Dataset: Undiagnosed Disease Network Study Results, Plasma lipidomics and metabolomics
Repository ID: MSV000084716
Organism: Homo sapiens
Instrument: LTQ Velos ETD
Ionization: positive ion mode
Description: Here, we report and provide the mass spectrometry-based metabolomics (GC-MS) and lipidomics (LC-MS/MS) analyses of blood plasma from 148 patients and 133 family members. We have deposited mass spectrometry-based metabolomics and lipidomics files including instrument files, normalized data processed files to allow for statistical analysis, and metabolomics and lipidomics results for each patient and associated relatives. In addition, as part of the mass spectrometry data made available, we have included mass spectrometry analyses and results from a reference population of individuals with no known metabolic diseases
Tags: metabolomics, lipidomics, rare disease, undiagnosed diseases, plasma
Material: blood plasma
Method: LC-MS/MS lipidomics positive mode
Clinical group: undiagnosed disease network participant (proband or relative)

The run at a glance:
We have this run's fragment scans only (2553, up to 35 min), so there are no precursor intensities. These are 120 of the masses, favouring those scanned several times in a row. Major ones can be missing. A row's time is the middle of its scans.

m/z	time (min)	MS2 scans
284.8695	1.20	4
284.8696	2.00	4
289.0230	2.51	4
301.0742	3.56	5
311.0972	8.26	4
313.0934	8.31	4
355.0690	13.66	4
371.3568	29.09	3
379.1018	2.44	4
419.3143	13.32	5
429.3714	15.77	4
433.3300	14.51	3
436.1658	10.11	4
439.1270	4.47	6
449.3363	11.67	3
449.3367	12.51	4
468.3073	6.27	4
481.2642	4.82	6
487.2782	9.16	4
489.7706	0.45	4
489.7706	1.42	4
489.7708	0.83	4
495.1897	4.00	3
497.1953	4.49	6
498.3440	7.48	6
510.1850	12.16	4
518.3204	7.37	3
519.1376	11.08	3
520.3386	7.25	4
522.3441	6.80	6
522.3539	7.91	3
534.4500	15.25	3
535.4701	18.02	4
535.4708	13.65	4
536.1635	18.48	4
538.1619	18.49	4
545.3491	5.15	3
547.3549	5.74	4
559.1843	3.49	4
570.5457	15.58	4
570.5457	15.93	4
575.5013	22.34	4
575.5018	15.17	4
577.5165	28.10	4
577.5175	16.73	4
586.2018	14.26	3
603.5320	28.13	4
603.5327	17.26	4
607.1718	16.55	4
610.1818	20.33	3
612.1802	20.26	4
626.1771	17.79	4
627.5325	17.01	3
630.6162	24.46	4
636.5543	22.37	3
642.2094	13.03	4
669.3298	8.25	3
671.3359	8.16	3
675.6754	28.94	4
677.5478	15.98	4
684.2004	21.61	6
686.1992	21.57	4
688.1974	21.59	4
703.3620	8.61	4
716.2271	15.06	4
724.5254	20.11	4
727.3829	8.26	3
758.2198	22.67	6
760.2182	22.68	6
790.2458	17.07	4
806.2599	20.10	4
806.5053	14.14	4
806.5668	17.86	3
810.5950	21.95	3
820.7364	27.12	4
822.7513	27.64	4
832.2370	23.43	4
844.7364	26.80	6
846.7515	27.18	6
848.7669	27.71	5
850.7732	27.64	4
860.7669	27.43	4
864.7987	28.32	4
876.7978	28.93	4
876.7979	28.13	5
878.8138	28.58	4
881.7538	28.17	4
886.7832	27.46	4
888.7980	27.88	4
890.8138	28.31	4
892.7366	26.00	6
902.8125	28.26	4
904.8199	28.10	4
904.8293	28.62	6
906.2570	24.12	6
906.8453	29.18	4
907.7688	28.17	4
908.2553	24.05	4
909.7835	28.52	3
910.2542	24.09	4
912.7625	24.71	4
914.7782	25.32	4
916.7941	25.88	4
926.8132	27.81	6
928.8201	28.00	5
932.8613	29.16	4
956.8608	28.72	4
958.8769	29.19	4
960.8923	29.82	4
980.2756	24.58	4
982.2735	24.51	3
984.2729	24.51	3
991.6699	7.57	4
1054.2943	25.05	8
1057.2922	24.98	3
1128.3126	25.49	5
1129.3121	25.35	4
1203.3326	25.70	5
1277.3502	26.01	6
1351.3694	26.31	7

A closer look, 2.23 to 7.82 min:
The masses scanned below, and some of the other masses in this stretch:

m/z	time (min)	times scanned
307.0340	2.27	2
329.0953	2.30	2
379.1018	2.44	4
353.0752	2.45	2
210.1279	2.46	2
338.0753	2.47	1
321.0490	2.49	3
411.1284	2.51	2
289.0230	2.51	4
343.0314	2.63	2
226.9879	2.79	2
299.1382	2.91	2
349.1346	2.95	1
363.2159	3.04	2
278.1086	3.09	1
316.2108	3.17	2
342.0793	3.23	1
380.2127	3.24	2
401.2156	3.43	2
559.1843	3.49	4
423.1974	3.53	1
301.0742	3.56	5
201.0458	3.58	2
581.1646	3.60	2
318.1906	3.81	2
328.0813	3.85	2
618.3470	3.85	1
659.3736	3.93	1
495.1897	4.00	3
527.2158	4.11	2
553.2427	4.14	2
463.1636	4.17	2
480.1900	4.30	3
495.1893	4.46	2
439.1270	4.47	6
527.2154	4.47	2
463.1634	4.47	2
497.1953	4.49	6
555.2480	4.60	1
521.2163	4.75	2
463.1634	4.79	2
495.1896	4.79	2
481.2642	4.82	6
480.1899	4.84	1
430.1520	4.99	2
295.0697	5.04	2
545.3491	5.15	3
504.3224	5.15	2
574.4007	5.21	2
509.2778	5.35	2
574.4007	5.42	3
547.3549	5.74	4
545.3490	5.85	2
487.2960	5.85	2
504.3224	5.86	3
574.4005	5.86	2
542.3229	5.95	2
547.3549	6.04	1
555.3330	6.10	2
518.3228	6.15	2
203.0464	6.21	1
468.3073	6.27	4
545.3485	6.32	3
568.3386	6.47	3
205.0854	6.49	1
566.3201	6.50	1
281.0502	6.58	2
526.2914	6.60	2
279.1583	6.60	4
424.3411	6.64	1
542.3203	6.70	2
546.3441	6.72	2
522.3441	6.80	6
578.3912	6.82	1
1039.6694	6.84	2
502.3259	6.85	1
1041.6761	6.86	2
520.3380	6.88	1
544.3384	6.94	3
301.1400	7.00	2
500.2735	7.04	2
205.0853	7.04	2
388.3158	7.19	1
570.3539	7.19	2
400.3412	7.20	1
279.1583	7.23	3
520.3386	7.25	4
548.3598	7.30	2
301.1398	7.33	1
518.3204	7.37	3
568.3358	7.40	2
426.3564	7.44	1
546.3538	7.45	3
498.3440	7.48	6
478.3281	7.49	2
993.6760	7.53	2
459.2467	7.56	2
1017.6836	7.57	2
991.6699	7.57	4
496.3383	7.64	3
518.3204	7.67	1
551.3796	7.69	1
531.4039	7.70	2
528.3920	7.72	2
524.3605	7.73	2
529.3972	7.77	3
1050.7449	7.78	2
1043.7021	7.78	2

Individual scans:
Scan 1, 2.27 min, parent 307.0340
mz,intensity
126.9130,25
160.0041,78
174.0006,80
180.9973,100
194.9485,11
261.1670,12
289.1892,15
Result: Candidate ion formulas, none certain: C7H17O9P2+, score 0.17.

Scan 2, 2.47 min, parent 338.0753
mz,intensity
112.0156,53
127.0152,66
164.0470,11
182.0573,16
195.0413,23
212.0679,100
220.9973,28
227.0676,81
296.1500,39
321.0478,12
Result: Candidate ion formulas, none certain: C13H18NNaO6P+, score 0.71; C14H18ClNNaO5+, score 0.11. The first would be C13H18NO6P as [M+Na]+.

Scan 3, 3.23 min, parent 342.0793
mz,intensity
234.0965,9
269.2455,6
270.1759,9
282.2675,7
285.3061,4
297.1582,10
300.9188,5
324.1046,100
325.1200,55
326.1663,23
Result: Ion formula C18H14ClFN3O+; adduct and structure open. A better scan would help confirm this. Some main peaks are unassigned, so the spectrum may be mixed.

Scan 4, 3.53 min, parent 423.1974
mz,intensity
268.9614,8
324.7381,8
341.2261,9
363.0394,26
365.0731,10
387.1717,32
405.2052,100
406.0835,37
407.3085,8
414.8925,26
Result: Best ion formula, uncertain: C20H32NaO8+.

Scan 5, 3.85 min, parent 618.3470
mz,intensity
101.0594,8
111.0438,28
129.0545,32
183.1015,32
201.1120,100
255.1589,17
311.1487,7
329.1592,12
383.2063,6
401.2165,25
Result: [M+NH4]+ of C30H48O12, probably (AA-BD)3 cyclic, O=C1CCCCC(=O)OCCCCOC(=O)CCCCC(=O)OCCCCOC(=O)CCCCC(=O)OCCCCO1. Confidence 0.82. Class: Carboxylic acids and derivatives.
Chance of each structure for C30H48O12 [M+NH4]+: (AA-BD)3 cyclic, O=C1CCCCC(=O)OCCCCOC(=O)CCCCC(=O)OCCCCOC(=O)CCCCC(=O)OCCCCO1 82%; other 18%
Peak formulas, by exact mass: 101.0594 = C5H9O2+; 111.0438 = C6H7O2+; 129.0545 = C6H9O3+; 183.1015 = C10H15O3+; 201.1120 = C10H17O4+; 255.1589 = C14H23O4+; 311.1487 = C16H23O6+; 329.1592 = C16H25O7+; 383.2063 = C20H31O7+; 401.2165 = C20H33O8+

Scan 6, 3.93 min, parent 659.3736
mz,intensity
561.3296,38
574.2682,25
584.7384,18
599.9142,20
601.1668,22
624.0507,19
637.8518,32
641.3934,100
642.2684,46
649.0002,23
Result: Ion formula C32H55N2O12+; adduct and structure open. This ion alone may not settle the call. Some main peaks are unassigned, so the spectrum may be mixed.

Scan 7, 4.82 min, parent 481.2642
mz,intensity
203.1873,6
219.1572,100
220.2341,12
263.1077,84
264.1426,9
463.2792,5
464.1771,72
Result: Ion formula C33H38OP+; adduct and structure open. A better scan would help confirm this.

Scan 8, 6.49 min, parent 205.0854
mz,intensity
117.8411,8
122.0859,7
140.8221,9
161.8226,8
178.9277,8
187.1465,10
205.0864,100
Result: Best ion formula, uncertain: C12H13O3+. A better scan would help confirm this.

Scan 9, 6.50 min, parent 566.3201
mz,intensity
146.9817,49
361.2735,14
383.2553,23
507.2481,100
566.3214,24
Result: Probably LPC 20:4, C28H50NO7P, as [M+Na]+. Confidence 0.85.
Peak formulas, by exact mass: 146.9817 = C2H5NaO4P+; 361.2735 = C23H37O3+; 507.2481 = C25H41NaO7P+; 566.3214 = C28H50NNaO7P+ (precursor)

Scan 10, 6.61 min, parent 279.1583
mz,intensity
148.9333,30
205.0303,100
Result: Best ion formula, uncertain: C16H23O4+. Some main peaks are unassigned, so the spectrum may be mixed.

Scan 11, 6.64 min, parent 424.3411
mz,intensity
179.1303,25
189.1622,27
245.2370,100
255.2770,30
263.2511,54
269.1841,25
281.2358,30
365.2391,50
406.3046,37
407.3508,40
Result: Best ion formula, uncertain: C25H46NO4+. A better scan would help confirm this.

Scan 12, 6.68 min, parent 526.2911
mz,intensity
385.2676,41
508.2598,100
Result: Best ion formula, uncertain: C27H45NO7P+. A better scan would help confirm this. Confidence 0.70.
Peak formulas, by exact mass: 508.2598 = C27H41O7P+•

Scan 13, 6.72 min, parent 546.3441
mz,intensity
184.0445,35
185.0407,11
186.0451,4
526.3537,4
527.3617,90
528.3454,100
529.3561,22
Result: Best ion formula, uncertain: C28H51NO7P+. What was isolated is the M+2 isotope of that ion.

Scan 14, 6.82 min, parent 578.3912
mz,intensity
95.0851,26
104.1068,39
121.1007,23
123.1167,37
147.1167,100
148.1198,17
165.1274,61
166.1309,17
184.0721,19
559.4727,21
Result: Low-mass fragments fit 165.1274 C11H17O+, 147.1167 C11H15+, 123.1167 C9H15+, 121.1007 C9H13+, 104.1068 C5H14NO+, 95.0851 C7H11+.

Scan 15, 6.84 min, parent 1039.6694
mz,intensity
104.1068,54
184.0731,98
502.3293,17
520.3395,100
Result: Best ion formula, uncertain: C52H101N2O14P2+. Confidence 0.84. Class: Glycerophospholipids.
Peak formulas, by exact mass: 104.1068 = C5H14NO+; 184.0731 = C5H15NO4P+

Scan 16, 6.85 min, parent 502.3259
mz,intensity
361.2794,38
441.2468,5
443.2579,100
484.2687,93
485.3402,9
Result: Best ion formula, uncertain: C26H49NO6P+. A better scan would help confirm this.

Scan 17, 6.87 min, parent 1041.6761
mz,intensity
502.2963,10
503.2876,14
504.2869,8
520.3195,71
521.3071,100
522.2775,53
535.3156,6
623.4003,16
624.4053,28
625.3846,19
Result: Best ion formula, uncertain: C52H101N2O14P2+. What was isolated is the M+2 isotope of that ion.

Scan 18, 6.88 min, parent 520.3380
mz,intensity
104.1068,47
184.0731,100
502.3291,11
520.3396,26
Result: Lipid: LPC 18:2 (C26H50NO7P, [M+H]+).
Peak formulas, by exact mass: 104.1068 = C5H14NO+; 184.0731 = C5H15NO4P+; 502.3291 = C26H49NO6P+; 520.3396 = C26H51NO7P+ (precursor)

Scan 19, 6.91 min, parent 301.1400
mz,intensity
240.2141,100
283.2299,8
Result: Best ion formula, uncertain: C16H22NaO4+.

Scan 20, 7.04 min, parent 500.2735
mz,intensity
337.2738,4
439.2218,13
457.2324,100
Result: A weak lead: LPE 18:2, C23H44NO7P, [M+Na]+. Confidence 0.52.
Peak formulas, by exact mass: 337.2738 = C21H37O3+; 439.2218 = C21H37NaO6P+; 457.2324 = C21H39NaO7P+

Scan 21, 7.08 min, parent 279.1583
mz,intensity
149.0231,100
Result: Tentatively Dibutyl phthalate, CCCCOC(=O)c1ccccc1C(=O)OCCCC or a related isomer (C16H22O4, [M+H]+). Confidence 0.52. Class: Benzene and substituted derivatives.
Peak formulas, by exact mass: 149.0231 = C8H5O3+

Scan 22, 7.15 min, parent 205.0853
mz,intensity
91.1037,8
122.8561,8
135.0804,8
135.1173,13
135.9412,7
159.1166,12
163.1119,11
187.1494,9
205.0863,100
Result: Best ion formula, uncertain: C12H13O3+. A better scan would help confirm this.

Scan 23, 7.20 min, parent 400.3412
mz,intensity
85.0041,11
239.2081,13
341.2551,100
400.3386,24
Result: Best ion formula, uncertain: C23H46NO4+.

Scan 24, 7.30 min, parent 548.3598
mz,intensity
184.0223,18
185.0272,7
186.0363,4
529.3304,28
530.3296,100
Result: Best ion formula, uncertain: C28H53NO7P+. What was isolated is the M+2 isotope of that ion.

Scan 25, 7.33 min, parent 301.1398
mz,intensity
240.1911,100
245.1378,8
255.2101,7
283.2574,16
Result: Ion formula C16H22NaO4+; adduct and structure open. This ion alone may not settle the call.

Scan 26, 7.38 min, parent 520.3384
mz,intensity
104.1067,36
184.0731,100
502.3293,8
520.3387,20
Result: C26H51NO7P+; most likely C26H50NO7P as [M+H]+. No structure assigned. Confidence 0.97.
Peak formulas, by exact mass: 104.1067 = C5H14NO+; 184.0731 = C5H15NO4P+; 502.3293 = C26H49NO6P+; 520.3387 = C26H51NO7P+ (precursor)

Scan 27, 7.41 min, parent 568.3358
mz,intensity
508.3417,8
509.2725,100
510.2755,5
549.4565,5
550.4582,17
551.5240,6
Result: Best ion formula, uncertain: C28H52NNaO7P+. This ion alone may not settle the call. Some main peaks are unassigned, so the spectrum may be mixed.

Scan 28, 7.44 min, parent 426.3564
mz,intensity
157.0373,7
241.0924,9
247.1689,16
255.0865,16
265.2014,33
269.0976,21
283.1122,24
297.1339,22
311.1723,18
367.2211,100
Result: Best ion formula, uncertain: C25H48NO4+. A better scan would help confirm this. Some main peaks are unassigned, so the spectrum may be mixed.

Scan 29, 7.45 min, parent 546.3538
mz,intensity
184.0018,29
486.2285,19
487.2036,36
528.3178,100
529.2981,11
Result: Ion formula C28H53NO7P+; adduct and structure open. A better scan would help confirm this.

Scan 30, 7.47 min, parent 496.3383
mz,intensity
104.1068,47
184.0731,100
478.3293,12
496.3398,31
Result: Lipid: LPC 16:0 (C24H50NO7P, [M+H]+).
Peak formulas, by exact mass: 104.1068 = C5H14NO+; 184.0731 = C5H15NO4P+; 478.3293 = C24H49NO6P+; 496.3398 = C24H51NO7P+ (precursor)

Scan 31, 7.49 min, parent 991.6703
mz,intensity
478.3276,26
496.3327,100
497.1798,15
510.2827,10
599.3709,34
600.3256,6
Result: Comes out with scan 30, and the two masses fit one molecule, C24H50NO7P, as [M+H]+ there and [2M+H]+ here. So this ion is probably C48H101N2O14P2+.
Peak formulas, by exact mass: 478.3276 = C24H49NO6P+; 600.3256 = C23H56NO12P2+

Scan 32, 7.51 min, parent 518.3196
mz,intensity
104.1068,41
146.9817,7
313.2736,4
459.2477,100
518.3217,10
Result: Probably LPC 16:0, C24H50NO7P, as [M+Na]+. Confidence 0.73.
Peak formulas, by exact mass: 104.1068 = C5H14NO+; 146.9817 = C2H5NaO4P+; 313.2736 = C19H37O3+; 459.2477 = C21H41NaO7P+; 518.3217 = C24H50NNaO7P+ (precursor)

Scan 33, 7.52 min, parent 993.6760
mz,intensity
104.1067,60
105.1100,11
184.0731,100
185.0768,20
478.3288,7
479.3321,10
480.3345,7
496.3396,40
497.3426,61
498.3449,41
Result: Best ion formula, uncertain: C48H101N2O14P2+. What was isolated is the M+2 isotope of that ion. Confidence 0.80.

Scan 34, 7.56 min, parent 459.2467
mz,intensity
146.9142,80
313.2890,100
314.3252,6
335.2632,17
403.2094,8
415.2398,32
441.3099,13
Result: Best ion formula, uncertain: C21H41NaO7P+. A better scan would help confirm this.

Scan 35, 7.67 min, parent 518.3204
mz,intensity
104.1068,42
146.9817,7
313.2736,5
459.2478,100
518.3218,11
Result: This mass peaks at the same time as that of scan 30, and the two masses fit one molecule, C24H50NO7P, as [M+H]+ there and [M+Na]+ here. Probably LPC 16:0, C24H50NO7P, as [M+Na]+. Confidence 0.73.
Peak formulas, by exact mass: 104.1068 = C5H14NO+; 146.9817 = C2H5NaO4P+; 313.2736 = C19H37O3+; 459.2478 = C21H41NaO7P+; 518.3218 = C24H50NNaO7P+ (precursor)

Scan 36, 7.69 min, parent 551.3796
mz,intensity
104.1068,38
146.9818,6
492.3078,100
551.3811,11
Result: Precursor loses C3H9N to 492.3078. Low-mass fragments fit 104.1068 C5H14NO+.

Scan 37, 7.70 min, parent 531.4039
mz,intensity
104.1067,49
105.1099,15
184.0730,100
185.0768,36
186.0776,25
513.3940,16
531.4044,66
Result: Precursor loses H2O to 513.3940. Low-mass fragments fit 104.1067 C5H14NO+.

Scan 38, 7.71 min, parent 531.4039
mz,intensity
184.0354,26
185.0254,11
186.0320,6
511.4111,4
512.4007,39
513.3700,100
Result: Best ion formula, uncertain: C33H55O5+. A better scan would help confirm this. Some main peaks are unassigned, so the spectrum may be mixed.

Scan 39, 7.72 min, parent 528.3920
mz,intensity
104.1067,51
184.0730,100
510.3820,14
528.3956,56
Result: Candidate ion formulas, none certain: C26H60NO5P2+, score 0.19. Precursor loses H2O to 510.3820. Low-mass fragments fit 104.1067 C5H14NO+.

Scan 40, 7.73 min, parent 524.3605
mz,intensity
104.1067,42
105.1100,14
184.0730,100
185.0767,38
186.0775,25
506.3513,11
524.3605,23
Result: Ion formula C26H53NO7P+; adduct and structure open. What was isolated is the M+2 isotope of that ion. Confidence 0.98.

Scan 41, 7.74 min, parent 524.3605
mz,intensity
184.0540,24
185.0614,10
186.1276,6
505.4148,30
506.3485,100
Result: Ion formula C26H53NO7P+; adduct and structure open. What was isolated is the M+2 isotope of that ion.

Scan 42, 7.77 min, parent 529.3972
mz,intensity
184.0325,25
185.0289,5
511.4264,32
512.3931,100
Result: Best ion formula, uncertain: C32H53N2O4+. A better scan would help confirm this.

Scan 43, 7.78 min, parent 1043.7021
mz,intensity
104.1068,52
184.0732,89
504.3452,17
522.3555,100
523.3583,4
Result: Ion formula C52H105N2O14P2+; adduct and structure open. Confidence 0.99.
Peak formulas, by exact mass: 104.1068 = C5H14NO+; 184.0732 = C5H15NO4P+

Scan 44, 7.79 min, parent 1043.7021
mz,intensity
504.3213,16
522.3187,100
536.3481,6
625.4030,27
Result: Best ion formula, uncertain: C52H105N2O14P2+. A better scan would help confirm this. Some main peaks are unassigned, so the spectrum may be mixed.

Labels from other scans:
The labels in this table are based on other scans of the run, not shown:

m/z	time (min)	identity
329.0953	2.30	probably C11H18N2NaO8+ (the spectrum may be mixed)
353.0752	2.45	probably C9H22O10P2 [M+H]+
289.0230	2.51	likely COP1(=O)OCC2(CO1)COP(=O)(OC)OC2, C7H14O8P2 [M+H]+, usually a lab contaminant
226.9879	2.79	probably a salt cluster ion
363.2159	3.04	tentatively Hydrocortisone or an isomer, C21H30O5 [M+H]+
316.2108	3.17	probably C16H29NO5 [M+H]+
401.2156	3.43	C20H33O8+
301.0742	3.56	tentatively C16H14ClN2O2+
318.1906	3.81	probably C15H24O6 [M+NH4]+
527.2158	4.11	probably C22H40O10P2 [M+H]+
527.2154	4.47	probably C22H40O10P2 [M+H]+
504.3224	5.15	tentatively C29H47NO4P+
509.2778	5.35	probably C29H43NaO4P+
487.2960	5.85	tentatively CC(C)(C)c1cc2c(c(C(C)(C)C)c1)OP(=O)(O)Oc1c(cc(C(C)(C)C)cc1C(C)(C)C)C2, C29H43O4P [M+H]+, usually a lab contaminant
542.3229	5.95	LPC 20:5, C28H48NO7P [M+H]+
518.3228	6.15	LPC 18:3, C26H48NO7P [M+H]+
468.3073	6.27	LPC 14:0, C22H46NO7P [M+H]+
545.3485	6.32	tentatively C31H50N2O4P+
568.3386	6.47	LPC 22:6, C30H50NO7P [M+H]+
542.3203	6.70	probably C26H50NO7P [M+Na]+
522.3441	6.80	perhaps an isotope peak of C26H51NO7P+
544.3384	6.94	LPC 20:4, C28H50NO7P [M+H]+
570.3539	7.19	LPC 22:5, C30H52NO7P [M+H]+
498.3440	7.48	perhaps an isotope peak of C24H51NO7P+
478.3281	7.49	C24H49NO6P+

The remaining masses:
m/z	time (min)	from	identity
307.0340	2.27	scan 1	unassigned
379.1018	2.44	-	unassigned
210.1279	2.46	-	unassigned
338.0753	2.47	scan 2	unassigned
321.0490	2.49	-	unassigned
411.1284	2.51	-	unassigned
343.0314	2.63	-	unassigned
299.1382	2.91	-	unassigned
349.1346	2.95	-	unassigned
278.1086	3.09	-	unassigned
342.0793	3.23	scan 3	probably C18H14ClFN3O+ (the spectrum may be mixed)
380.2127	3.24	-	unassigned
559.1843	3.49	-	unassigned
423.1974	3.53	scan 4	tentatively C20H32NaO8+
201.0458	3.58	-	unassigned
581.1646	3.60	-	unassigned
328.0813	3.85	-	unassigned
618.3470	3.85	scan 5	likely (AA-BD)3 cyclic, C30H48O12 [M+NH4]+, usually a lab contaminant
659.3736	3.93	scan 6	probably C32H55N2O12+ (the spectrum may be mixed)
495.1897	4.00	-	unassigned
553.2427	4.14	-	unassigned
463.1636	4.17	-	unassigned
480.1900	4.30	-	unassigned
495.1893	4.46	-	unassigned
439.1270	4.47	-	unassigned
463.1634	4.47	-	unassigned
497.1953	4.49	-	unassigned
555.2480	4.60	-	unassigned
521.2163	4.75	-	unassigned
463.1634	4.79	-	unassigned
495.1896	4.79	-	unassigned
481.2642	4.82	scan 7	probably C33H38OP+
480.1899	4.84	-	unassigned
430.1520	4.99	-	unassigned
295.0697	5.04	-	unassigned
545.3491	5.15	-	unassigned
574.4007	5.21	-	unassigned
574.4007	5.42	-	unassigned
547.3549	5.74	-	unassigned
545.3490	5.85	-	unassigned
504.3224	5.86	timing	probably [M+NH4]+ of the molecule that gives 487.2960 (C29H43O4P), usually a lab contaminant
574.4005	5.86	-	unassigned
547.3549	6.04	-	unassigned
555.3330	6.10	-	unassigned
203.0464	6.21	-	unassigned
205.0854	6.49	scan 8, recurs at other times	tentatively C12H13O3+ (perhaps background, or a peak's tail)
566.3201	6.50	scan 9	likely LPC 20:4, C28H50NO7P [M+Na]+
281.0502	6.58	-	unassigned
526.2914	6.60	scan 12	tentatively C27H45NO7P+
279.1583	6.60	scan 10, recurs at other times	tentatively C16H23O4+ (the spectrum may be mixed) (perhaps background, or a peak's tail)
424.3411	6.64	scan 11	tentatively C25H46NO4+
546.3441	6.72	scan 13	perhaps an isotope peak of C28H51NO7P+
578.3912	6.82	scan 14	unassigned
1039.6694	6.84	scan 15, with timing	probably [2M+H]+ of the molecule that gives 520.3380 (LPC 18:2)
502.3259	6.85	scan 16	tentatively C26H49NO6P+
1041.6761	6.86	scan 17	perhaps an isotope peak of C52H101N2O14P2+
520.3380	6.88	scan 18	LPC 18:2, C26H50NO7P [M+H]+
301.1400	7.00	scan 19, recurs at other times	tentatively C16H22NaO4+ (perhaps background, or a peak's tail)
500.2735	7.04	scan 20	tentatively LPE 18:2, C23H44NO7P [M+Na]+
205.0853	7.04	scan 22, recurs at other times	tentatively C12H13O3+ (perhaps background, or a peak's tail)
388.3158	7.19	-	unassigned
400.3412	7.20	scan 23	tentatively C23H46NO4+
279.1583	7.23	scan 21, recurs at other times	tentatively Dibutyl phthalate or an isomer, C16H22O4 [M+H]+, usually a lab contaminant (perhaps background, or a peak's tail)
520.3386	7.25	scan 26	probably C26H50NO7P [M+H]+
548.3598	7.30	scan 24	perhaps an isotope peak of C28H53NO7P+
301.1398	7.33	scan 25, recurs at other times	probably C16H22NaO4+ (perhaps background, or a peak's tail)
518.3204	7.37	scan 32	likely LPC 16:0, C24H50NO7P [M+Na]+
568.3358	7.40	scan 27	tentatively C28H52NNaO7P+ (the spectrum may be mixed)
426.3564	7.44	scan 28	tentatively C25H48NO4+ (the spectrum may be mixed)
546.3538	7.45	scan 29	probably C28H53NO7P+
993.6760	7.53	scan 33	perhaps an isotope peak of C48H101N2O14P2+
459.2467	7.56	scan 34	tentatively C21H41NaO7P+
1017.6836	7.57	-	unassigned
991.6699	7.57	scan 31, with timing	probably [2M+H]+ of the molecule that gives 496.3383 (LPC 16:0)
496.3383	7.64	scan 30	LPC 16:0, C24H50NO7P [M+H]+
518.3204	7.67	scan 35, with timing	probably [M+Na]+ of the molecule that gives 496.3383 (LPC 16:0)
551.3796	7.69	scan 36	unassigned
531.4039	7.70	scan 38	tentatively C33H55O5+ (the spectrum may be mixed)
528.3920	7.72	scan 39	unassigned
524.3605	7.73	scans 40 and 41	perhaps an isotope peak of C26H53NO7P+
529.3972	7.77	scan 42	tentatively C32H53N2O4+
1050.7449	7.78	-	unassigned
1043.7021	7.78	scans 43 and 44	C52H105N2O14P2+

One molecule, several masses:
- At 5.85 min, 2 masses probably come from one molecule, tentatively CC(C)(C)c1cc2c(c(C(C)(C)C)c1)OP(=O)(O)Oc1c(cc(C(C)(C)C)cc1C(C)(C)C)C2 (C29H43O4P), usually a lab contaminant: 487.2960 [M+H]+ and 504.3224 [M+NH4]+.
- At 6.88 min, 2 masses probably come from one molecule, LPC 18:2 (C26H50NO7P): 520.3380 [M+H]+ and 1039.6694 [2M+H]+.
- At 7.64 min, 3 masses probably come from one molecule, LPC 16:0 (C24H50NO7P): 496.3383 [M+H]+, 518.3204 [M+Na]+ and 991.6699 [2M+H]+.